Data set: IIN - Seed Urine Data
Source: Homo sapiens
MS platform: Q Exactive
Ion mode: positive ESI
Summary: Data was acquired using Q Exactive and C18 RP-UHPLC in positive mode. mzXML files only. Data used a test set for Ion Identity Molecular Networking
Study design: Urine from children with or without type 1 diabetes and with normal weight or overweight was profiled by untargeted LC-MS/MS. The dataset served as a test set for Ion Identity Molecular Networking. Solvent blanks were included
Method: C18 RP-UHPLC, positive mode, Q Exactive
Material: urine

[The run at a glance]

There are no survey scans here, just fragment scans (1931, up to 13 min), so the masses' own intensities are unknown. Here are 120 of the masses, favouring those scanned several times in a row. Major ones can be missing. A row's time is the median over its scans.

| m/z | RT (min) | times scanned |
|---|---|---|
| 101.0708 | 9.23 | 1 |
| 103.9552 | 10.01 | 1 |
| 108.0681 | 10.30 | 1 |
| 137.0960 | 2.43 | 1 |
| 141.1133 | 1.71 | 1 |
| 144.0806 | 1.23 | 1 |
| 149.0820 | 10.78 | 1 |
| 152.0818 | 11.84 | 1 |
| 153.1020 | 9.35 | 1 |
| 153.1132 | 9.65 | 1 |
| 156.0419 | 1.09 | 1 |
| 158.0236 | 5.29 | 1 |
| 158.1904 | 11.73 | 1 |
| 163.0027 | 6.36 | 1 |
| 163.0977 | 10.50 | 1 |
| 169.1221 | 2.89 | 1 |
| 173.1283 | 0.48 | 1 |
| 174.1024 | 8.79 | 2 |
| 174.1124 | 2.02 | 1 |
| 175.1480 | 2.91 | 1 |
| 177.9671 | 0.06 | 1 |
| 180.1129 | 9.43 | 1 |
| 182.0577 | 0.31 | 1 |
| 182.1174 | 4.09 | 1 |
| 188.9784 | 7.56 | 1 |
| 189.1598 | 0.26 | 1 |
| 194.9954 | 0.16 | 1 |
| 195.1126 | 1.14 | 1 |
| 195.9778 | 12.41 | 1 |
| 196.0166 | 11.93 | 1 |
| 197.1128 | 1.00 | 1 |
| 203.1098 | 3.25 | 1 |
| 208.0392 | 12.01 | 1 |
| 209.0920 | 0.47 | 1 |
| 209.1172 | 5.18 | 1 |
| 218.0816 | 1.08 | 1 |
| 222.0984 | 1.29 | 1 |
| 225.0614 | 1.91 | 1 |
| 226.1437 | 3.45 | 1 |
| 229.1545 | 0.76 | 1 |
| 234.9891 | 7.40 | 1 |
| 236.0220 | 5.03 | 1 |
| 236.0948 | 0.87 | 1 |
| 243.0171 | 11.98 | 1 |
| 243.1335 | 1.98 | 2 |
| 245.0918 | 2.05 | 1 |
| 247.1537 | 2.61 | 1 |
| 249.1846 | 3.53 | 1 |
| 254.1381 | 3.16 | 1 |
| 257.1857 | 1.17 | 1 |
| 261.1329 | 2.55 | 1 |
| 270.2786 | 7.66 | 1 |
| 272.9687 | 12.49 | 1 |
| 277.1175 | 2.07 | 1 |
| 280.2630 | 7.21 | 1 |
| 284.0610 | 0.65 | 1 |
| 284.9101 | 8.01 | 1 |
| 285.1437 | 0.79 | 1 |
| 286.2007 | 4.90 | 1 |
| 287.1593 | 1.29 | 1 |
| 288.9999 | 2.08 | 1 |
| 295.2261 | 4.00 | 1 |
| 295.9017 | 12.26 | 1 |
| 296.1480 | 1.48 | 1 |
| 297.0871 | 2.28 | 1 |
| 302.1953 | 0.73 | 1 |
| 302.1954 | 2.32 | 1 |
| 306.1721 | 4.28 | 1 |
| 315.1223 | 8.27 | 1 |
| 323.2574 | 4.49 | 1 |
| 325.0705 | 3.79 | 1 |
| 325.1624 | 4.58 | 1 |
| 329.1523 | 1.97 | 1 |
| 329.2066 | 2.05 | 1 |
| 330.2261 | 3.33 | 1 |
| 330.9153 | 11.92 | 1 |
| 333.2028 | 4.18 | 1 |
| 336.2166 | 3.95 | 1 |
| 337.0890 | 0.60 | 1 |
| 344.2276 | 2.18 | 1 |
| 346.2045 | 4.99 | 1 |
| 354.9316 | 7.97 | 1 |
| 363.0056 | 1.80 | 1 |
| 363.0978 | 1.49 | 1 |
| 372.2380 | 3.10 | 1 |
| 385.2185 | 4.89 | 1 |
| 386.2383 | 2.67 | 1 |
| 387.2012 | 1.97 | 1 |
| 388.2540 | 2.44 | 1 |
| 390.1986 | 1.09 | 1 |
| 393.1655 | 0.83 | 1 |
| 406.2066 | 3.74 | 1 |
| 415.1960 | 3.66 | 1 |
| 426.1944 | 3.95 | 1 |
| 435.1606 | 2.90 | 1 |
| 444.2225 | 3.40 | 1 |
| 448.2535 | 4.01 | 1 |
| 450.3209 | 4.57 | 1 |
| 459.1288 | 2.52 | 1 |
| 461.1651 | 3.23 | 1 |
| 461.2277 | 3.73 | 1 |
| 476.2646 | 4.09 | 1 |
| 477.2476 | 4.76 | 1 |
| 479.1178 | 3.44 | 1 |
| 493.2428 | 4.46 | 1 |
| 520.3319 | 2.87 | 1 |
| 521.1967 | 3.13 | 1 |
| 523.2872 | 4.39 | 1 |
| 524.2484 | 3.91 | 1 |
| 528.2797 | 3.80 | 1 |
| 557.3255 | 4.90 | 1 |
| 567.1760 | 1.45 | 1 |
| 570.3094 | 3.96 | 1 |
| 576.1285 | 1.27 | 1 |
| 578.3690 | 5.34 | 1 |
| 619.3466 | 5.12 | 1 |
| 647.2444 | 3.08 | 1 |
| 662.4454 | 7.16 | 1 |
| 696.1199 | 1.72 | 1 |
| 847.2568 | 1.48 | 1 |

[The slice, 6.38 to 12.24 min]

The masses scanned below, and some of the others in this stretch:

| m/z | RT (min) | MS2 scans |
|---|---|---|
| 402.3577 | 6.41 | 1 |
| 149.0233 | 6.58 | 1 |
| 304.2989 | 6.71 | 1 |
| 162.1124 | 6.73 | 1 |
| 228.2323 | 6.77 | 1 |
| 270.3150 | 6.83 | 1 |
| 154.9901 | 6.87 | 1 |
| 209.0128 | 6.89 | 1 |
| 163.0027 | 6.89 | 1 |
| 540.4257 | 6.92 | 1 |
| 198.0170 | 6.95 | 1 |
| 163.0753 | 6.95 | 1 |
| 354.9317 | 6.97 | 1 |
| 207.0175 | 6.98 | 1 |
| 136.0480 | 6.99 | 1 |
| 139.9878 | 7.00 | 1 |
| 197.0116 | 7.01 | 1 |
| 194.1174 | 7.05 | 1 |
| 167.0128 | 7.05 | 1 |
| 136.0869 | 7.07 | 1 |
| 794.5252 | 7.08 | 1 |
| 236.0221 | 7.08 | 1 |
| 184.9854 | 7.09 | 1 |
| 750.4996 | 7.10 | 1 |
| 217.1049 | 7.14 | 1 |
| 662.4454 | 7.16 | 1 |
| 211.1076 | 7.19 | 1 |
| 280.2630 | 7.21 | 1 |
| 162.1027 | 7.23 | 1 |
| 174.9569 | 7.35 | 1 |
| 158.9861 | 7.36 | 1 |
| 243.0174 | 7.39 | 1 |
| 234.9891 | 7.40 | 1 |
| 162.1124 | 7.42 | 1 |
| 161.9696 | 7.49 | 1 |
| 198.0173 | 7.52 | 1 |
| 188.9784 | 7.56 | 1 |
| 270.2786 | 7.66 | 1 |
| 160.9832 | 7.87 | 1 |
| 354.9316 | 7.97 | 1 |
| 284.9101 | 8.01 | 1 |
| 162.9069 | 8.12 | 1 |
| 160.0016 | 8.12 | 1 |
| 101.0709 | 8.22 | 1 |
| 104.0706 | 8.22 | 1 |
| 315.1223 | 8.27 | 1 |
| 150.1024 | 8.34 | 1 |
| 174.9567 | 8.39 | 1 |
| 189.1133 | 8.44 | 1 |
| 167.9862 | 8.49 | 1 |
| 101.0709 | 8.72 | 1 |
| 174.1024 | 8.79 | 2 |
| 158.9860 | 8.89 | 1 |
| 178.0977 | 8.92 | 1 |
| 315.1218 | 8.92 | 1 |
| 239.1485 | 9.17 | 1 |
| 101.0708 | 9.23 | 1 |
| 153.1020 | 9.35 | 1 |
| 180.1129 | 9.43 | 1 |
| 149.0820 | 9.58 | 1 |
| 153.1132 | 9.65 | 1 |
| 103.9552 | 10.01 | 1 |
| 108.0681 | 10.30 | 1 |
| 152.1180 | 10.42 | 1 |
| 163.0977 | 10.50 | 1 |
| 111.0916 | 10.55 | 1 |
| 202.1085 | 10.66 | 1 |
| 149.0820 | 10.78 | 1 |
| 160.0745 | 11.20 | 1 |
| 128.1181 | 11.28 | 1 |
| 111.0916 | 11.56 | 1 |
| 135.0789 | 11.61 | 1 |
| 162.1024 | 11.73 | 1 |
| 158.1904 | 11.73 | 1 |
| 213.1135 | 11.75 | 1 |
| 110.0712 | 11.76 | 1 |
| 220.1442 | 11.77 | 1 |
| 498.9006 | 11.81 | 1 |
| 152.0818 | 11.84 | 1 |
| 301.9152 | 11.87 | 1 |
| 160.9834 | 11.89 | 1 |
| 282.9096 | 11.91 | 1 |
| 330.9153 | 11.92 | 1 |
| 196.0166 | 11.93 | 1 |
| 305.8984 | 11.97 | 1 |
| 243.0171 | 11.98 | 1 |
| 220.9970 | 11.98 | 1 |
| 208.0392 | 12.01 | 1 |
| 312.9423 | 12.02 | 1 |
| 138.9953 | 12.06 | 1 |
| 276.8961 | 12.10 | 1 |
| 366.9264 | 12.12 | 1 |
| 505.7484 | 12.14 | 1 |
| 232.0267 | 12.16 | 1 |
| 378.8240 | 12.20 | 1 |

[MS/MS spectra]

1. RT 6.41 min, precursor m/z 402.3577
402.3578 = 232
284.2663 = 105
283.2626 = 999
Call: Tentative composition C23H48NO4+.
Assigned peaks:
- 283.2626 C18H35O2+ loss of C5H13NO2
- 402.3578 C23H48NO4+ (precursor)

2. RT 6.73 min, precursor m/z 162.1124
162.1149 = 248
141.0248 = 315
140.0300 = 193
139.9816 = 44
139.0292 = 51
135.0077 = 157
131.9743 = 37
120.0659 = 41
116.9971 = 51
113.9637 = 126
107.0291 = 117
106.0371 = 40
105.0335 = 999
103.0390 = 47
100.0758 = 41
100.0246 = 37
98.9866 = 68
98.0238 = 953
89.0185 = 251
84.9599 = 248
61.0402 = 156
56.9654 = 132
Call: Tentative composition C7H16NO3+. Much of the strong signal is not assigned to this ion.

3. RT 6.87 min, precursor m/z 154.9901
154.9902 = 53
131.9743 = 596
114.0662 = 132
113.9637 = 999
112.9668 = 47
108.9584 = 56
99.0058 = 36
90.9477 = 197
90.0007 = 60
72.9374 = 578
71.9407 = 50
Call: Likely inorganic or metal-containing ion.

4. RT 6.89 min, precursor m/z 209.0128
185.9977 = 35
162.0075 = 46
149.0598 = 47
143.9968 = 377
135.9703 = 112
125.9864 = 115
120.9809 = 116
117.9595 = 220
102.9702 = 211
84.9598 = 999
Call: Likely inorganic or metal-containing ion.

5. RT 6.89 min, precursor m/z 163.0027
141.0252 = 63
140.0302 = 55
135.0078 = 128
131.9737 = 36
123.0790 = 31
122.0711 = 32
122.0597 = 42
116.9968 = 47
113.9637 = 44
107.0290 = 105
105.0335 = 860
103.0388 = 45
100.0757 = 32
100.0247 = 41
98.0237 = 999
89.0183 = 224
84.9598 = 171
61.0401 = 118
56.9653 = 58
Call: Mass differences fit CO to 135.0078. Small ions: 98.0237 C4H4NO2+.

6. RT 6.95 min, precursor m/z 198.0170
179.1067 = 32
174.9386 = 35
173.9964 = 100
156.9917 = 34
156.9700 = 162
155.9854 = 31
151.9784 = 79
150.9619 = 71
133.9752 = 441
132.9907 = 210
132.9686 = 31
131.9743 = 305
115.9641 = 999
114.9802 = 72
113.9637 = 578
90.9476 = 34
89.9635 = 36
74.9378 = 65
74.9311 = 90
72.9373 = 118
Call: Likely inorganic or metal-containing ion.

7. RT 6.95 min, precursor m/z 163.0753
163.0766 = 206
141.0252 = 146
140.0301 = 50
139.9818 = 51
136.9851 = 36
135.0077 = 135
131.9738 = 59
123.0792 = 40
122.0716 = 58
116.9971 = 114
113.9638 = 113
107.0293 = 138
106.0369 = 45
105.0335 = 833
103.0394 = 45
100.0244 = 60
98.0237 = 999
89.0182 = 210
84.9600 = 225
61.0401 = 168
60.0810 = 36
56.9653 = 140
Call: The ion is C10H11O2+.

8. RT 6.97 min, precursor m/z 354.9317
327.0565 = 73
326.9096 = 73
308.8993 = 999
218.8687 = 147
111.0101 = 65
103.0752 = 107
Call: Likely inorganic or metal-containing ion.

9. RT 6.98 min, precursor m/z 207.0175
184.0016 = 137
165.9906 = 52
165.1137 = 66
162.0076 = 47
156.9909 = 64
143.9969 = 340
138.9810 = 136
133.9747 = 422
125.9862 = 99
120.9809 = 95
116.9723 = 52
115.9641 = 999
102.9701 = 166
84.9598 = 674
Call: Likely inorganic or metal-containing ion.

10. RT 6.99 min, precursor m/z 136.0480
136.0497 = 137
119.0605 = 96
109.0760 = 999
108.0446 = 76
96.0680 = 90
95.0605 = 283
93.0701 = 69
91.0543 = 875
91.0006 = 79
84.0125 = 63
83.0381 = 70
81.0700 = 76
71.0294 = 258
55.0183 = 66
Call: Small ions: 81.0700 C6H9+, 55.0183 C3H3O+.

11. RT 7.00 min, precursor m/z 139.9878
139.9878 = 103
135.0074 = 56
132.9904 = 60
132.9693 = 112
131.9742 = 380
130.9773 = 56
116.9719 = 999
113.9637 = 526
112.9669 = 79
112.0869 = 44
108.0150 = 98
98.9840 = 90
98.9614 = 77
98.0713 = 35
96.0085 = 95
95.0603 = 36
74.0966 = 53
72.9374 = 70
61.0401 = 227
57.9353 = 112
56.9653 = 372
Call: Likely inorganic or metal-containing ion.

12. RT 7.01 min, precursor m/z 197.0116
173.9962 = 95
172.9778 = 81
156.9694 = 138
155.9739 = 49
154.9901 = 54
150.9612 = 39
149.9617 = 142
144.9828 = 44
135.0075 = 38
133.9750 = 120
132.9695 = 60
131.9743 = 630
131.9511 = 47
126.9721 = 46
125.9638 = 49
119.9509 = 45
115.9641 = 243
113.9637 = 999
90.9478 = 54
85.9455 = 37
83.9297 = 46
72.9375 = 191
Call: Likely inorganic or metal-containing ion.

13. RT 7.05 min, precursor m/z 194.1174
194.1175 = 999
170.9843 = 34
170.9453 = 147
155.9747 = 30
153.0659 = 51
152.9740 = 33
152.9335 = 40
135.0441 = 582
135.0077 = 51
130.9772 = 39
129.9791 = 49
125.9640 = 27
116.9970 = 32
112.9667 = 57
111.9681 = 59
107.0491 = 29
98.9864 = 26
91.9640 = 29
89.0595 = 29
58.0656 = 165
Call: C11H16NO2+; most likely C11H15NO2 as [M+H]+. No structure assigned. A better scan would help confirm this.
Structure candidates for C11H15NO2 [M+H]+, most likely first:
- 23% Butyl 4-aminobenzoate, CCCCOC(=O)c1ccc(N)cc1
- 3% 1,3-Benzodioxolylbutanamine, CCC(N)Cc1ccc2c(c1)OCO2
- 3% CNC(C)Cc1cccc(C(=O)O)c1 (in silico)
- 71% something else
Assigned peaks:
- 58.0656 C3H8N+ loss of C8H8O2
- 107.0491 C7H7O+ loss of C4H9NO
- 135.0441 C8H7O2+ loss of C3H9N
- 194.1175 C11H16NO2+ (precursor)

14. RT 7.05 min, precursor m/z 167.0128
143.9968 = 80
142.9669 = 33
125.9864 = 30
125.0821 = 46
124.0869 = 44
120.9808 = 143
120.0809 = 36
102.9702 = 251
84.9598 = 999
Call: Likely inorganic or metal-containing ion.

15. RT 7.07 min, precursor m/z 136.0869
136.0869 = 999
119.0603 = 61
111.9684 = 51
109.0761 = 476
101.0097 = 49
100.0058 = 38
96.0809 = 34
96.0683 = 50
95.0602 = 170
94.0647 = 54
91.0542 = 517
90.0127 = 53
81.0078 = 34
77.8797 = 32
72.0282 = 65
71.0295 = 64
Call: The ion is C7H10N3+.
Assigned peaks:
- 94.0647 C6H8N+ loss of CH2N2
- 95.0602 C5H7N2+ loss of C2H3N
- 96.0809 C6H10N+ loss of CN2
- 109.0761 C6H9N2+ loss of HCN
- 119.0603 C7H7N2+ loss of NH3
- 136.0869 C7H10N3+ (precursor)

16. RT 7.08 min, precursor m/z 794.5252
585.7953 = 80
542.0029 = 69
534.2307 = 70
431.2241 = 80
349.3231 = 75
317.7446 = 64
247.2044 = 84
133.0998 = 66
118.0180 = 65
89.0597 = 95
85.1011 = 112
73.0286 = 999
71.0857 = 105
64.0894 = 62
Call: C40H76NO14+; most likely C40H72O14 as [M+NH4]+. No structure assigned.
Structure candidates for C40H72O14 [M+NH4]+, most likely first:
- 12% CCCCCCCCCc1ccc(OCCOCCOCCOCCOCCOCCOCCOCCOCCOCCOCCOCC(=O)OC)cc1
- 10% CCCCCCCCCc1ccc(OCCOCCOCCOCCOCCOCCOCCOCCOCCOCCOCCOCCC(=O)O)cc1
- 6% CCCCCCCCCc1ccc(OCCOCCOCCOCCOCCOCCOCCOCCOCCOCCOCCOCCOC=O)cc1 (in silico)
- 72% something else
Assigned peaks:
- 71.0857 C5H11+
- 73.0286 C3H5O2+
- 85.1011 C6H13+
- 89.0597 C4H9O2+

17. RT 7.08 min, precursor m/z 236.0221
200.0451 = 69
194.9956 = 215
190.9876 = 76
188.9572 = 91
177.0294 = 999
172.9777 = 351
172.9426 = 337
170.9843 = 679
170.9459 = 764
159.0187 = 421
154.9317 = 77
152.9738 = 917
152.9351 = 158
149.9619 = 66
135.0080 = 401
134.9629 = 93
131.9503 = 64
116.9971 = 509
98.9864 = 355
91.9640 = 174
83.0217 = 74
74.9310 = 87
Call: Likely inorganic or metal-containing ion.

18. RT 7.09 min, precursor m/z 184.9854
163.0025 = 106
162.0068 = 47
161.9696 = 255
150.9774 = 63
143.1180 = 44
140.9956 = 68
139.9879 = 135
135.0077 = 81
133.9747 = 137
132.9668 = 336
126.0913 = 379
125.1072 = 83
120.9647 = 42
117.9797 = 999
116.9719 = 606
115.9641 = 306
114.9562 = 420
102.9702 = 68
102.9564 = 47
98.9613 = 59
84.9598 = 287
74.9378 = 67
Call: Likely inorganic or metal-containing ion.

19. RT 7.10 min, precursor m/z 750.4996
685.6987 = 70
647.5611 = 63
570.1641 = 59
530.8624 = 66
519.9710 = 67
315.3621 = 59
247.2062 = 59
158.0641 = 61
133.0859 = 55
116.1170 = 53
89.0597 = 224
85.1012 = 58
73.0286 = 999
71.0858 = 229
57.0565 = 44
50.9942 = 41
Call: Tentative composition C38H72NO13+.
Structure candidates for C38H68O13 [M+NH4]+, most likely first:
- 9% CCCCCCCCCc1ccc(OCCOCCOCCOCCOCCOCCOCCOCCOCCOCCOCCC(=O)O)cc1
- 7% CCCCCCCCCc1ccc(OCCOCCOCCOCCOCCOCCOCCOCCOCCOCCOCC(=O)OC)cc1
- 6% CCCCCCCCCc1ccc(OCCOCCOCCOCCOCCOCCOCCOCCOCCOCCOCCOC=O)cc1 (in silico)
- 78% something else
Assigned peaks:
- 71.0858 C5H11+
- 73.0286 C3H5O2+
- 85.1012 C6H13+
- 89.0597 C4H9O2+
- 133.0859 C6H13O3+
- 247.2062 C17H27O+

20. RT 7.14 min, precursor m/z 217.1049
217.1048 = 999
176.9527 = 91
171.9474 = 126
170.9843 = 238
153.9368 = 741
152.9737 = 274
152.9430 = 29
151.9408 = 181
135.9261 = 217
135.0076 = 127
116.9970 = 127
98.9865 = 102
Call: Likely inorganic or metal-containing ion.

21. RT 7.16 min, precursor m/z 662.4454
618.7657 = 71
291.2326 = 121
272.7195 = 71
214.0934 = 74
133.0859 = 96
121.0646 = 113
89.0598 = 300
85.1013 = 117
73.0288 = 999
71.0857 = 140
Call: C34H64NO11+; most likely C34H60O11 as [M+NH4]+. No structure assigned. Class: Benzene and substituted derivatives.
Structure candidates for C34H60O11 [M+NH4]+, most likely first:
- 14% CCCCCCCCCc1ccc(OCCOCCOCCOCCOCCOCCOCCOCCOCCOC=O)cc1 (in silico)
- 13% CCCCCCCCCc1ccc(OCCOCCOCCOCCOCCOCCOCCOCCOCCC(=O)O)cc1
- 5% CCCCCCCCCc1ccc(OCCOCCOCCOCCOCCOCCOCCOCCOCC(=O)OC)cc1
- 68% something else
Assigned peaks:
- 71.0857 C5H11+
- 73.0288 C3H5O2+
- 85.1013 C6H13+
- 89.0598 C4H9O2+
- 121.0646 C8H9O+
- 133.0859 C6H13O3+
- 291.2326 C19H31O2+

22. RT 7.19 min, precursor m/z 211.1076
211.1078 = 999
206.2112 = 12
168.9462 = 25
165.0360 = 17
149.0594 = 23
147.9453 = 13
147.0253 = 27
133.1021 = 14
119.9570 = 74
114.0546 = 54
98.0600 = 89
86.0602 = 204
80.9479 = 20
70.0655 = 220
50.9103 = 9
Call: Tentatively Cyclic-Pro-hyp, O=C1C2CC(O)CN2C(=O)C2CCCN12 or a related isomer (C10H14N2O3, [M+H]+). Class: Carboxylic acids and derivatives.
Assigned peaks:
- 70.0655 C4H8N+ loss of C6H7NO3
- 86.0602 C4H8NO+ loss of C6H7NO2
- 98.0600 C5H8NO+ loss of C5H7NO2
- 114.0546 C5H8NO2+ loss of C5H7NO
- 149.0594 C9H9O2+ loss of CH6N2O
- 211.1078 C10H15N2O3+ (precursor)

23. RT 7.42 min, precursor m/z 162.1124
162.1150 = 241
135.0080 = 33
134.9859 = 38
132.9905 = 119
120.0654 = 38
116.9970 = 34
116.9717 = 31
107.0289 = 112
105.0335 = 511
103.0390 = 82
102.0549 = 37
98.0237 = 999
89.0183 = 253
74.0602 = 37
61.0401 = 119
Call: Tentative composition C7H16NO3+. Much of the strong signal is not assigned to this ion.

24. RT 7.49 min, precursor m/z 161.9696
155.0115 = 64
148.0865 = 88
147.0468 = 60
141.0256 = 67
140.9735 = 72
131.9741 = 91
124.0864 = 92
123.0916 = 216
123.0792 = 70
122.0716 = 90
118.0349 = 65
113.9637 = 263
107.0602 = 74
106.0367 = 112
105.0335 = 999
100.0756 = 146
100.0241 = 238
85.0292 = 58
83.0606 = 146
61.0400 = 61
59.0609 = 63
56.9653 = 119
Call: No confident match or formula.

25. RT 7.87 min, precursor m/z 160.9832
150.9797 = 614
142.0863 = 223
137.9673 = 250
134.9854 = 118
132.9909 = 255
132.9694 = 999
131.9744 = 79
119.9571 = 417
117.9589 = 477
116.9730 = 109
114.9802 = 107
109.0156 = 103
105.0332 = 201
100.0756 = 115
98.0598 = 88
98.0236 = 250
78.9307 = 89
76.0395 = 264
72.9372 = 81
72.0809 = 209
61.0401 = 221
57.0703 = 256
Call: Unknown.

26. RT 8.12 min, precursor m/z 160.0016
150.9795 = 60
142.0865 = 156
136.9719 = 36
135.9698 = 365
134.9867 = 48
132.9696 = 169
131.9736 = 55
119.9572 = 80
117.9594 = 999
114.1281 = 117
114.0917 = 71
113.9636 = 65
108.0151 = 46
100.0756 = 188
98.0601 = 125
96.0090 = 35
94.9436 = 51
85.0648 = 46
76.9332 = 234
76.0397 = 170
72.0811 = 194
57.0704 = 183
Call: Small ions: 76.0397 C2H6NO2+.

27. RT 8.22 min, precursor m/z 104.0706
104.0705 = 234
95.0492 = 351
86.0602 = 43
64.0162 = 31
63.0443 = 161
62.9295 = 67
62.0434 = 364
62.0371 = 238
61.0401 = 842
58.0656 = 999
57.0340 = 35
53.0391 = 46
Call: C4H10NO2+; most likely C4H9NO2 as [M+H]+. No structure assigned.

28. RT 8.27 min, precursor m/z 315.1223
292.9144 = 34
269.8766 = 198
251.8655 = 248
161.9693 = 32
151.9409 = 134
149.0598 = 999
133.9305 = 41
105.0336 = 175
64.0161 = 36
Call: Likely Diethylene glycol dibenzoate, O=C(OCCOCCOC(=O)c1ccccc1)c1ccccc1 (C18H18O5, [M+H]+).
Structure candidates for C18H18O5 [M+H]+, most likely first:
- 82% Diethylene glycol dibenzoate, O=C(OCCOCCOC(=O)c1ccccc1)c1ccccc1
- 18% something else
Assigned peaks:
- 105.0336 C7H5O+ benzoyl
- 149.0598 C9H9O2+ loss of C9H10O3

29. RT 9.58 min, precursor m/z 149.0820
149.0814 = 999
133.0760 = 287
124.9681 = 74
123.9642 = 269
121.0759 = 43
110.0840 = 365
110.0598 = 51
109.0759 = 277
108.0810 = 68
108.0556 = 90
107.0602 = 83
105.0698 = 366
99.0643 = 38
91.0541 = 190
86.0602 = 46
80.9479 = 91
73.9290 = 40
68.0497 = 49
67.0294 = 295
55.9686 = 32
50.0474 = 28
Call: The ion is C7H9N4+.

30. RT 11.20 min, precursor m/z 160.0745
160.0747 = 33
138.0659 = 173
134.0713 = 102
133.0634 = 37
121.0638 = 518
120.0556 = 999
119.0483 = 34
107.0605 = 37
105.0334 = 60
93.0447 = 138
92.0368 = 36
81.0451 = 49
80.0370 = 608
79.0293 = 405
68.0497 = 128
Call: Small ions: 120.0556 C6H6N3+, 93.0447 C5H5N2+, 68.0497 C4H6N+.

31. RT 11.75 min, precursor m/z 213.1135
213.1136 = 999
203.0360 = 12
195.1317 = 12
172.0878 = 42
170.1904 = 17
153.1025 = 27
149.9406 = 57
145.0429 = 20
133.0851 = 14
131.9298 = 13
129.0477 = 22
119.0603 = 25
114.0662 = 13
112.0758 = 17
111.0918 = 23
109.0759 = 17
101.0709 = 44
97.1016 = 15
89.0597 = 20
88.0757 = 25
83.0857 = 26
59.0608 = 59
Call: Small ions: 119.0603 C7H7N2+, 111.0918 C6H11N2+, 109.0759 C6H9N2+, 97.1016 C7H13+, 89.0597 C4H9O2+, 83.0857 C6H11+, 59.0608 C2H7N2+.

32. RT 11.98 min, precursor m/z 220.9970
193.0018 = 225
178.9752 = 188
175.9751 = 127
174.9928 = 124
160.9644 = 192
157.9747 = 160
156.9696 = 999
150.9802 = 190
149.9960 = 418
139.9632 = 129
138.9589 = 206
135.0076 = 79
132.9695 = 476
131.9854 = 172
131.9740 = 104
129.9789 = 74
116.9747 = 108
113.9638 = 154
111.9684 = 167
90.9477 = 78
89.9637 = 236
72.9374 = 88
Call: Likely inorganic or metal-containing ion. A better scan would help confirm this.

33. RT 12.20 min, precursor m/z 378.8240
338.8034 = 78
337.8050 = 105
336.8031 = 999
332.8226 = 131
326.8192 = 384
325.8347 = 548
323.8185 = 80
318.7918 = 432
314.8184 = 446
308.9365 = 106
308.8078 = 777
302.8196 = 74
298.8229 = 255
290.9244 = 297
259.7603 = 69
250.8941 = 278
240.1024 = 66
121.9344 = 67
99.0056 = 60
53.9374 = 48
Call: Likely inorganic or metal-containing ion.

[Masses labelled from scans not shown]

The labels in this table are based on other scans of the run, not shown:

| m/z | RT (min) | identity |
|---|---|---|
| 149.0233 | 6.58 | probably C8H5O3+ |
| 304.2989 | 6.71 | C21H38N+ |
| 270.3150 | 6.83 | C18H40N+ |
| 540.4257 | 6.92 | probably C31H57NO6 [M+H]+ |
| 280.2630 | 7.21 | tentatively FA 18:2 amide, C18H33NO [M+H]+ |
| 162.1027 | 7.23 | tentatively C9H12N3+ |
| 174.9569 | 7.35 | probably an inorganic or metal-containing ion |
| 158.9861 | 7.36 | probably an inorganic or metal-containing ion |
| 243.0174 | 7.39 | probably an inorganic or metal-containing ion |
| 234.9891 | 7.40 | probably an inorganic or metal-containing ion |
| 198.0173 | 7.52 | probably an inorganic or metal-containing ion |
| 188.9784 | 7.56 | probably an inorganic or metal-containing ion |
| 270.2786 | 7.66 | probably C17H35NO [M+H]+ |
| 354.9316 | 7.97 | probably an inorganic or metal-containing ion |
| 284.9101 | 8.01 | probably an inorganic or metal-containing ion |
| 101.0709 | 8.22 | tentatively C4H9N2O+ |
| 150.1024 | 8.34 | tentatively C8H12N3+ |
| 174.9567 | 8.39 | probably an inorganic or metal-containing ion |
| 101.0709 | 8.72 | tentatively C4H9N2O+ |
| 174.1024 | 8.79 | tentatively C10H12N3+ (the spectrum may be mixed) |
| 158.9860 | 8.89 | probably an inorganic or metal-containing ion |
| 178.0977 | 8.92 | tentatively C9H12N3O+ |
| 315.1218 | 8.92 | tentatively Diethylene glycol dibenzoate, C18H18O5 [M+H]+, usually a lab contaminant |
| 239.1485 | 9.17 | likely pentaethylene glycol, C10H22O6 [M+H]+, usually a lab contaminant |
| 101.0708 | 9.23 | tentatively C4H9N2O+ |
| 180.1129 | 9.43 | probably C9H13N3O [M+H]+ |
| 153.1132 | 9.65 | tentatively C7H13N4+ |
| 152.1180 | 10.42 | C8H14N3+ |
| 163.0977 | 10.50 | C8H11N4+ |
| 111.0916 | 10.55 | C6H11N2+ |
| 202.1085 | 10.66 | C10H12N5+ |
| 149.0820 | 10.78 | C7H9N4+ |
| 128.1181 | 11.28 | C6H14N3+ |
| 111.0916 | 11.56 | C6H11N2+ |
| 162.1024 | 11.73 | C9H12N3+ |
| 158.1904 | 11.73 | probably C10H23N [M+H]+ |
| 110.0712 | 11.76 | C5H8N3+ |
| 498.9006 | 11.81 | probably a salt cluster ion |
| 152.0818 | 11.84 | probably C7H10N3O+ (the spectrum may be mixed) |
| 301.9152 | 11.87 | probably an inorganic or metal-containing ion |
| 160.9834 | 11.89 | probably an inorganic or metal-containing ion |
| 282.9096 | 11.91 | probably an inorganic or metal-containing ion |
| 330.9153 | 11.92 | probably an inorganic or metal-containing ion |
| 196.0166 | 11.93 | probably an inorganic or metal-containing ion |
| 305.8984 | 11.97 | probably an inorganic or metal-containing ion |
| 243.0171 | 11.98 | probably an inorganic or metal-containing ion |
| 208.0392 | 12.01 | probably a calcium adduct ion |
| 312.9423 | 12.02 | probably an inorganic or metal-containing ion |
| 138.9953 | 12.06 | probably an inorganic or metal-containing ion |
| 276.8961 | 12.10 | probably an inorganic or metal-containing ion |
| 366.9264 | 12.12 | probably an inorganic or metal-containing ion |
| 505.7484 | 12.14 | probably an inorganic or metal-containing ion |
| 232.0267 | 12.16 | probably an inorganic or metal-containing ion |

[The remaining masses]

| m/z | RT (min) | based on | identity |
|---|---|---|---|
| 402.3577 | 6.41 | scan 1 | tentatively C23H48NO4+ |
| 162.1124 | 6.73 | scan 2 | tentatively C7H16NO3+ (the spectrum may be mixed) |
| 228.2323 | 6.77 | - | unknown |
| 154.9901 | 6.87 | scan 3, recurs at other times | probably an inorganic or metal-containing ion (perhaps background, or a peak's tail) |
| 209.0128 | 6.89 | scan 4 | probably an inorganic or metal-containing ion |
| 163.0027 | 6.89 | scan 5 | unknown |
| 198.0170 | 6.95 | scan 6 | probably an inorganic or metal-containing ion |
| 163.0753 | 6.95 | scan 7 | probably C10H11O2+ |
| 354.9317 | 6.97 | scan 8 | probably an inorganic or metal-containing ion |
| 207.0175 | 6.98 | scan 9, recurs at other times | probably an inorganic or metal-containing ion (perhaps background, or a peak's tail) |
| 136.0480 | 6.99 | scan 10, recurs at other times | unknown (perhaps background, or a peak's tail) |
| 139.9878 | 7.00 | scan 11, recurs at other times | probably an inorganic or metal-containing ion (perhaps background, or a peak's tail) |
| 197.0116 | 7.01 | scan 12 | probably an inorganic or metal-containing ion |
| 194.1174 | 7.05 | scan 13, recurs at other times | probably C11H15NO2 [M+H]+ (perhaps background, or a peak's tail) |
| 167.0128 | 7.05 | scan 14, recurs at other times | probably an inorganic or metal-containing ion (perhaps background, or a peak's tail) |
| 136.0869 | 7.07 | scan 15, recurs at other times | C7H10N3+ (perhaps background, or a peak's tail) |
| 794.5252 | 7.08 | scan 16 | probably C40H72O14 [M+NH4]+ |
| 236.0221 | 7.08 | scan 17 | probably an inorganic or metal-containing ion |
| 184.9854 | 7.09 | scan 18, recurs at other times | probably an inorganic or metal-containing ion (perhaps background, or a peak's tail) |
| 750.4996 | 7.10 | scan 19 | tentatively C38H72NO13+ |
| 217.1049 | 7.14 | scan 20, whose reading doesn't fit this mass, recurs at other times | unknown (perhaps background, or a peak's tail) |
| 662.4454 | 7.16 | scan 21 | probably C34H60O11 [M+NH4]+ |
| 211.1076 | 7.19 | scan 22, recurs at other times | tentatively Cyclic-Pro-hyp or an isomer, C10H14N2O3 [M+H]+ (perhaps background, or a peak's tail) |
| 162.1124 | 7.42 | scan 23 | tentatively C7H16NO3+ (the spectrum may be mixed) |
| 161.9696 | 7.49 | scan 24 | unknown |
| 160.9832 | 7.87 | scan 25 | unknown |
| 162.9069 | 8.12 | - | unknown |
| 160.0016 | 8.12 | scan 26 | unknown |
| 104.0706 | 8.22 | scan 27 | probably C4H9NO2 [M+H]+ |
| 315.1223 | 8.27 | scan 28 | likely Diethylene glycol dibenzoate, C18H18O5 [M+H]+, usually a lab contaminant |
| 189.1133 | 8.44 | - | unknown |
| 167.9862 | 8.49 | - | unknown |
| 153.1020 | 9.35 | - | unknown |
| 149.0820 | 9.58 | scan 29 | probably C7H9N4+ |
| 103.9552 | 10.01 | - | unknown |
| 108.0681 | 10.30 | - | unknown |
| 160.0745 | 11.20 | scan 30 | unknown |
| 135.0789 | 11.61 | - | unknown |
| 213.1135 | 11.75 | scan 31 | unknown |
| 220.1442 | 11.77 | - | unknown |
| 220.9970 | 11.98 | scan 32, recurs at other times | probably an inorganic or metal-containing ion (perhaps background, or a peak's tail) |
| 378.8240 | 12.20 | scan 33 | probably an inorganic or metal-containing ion |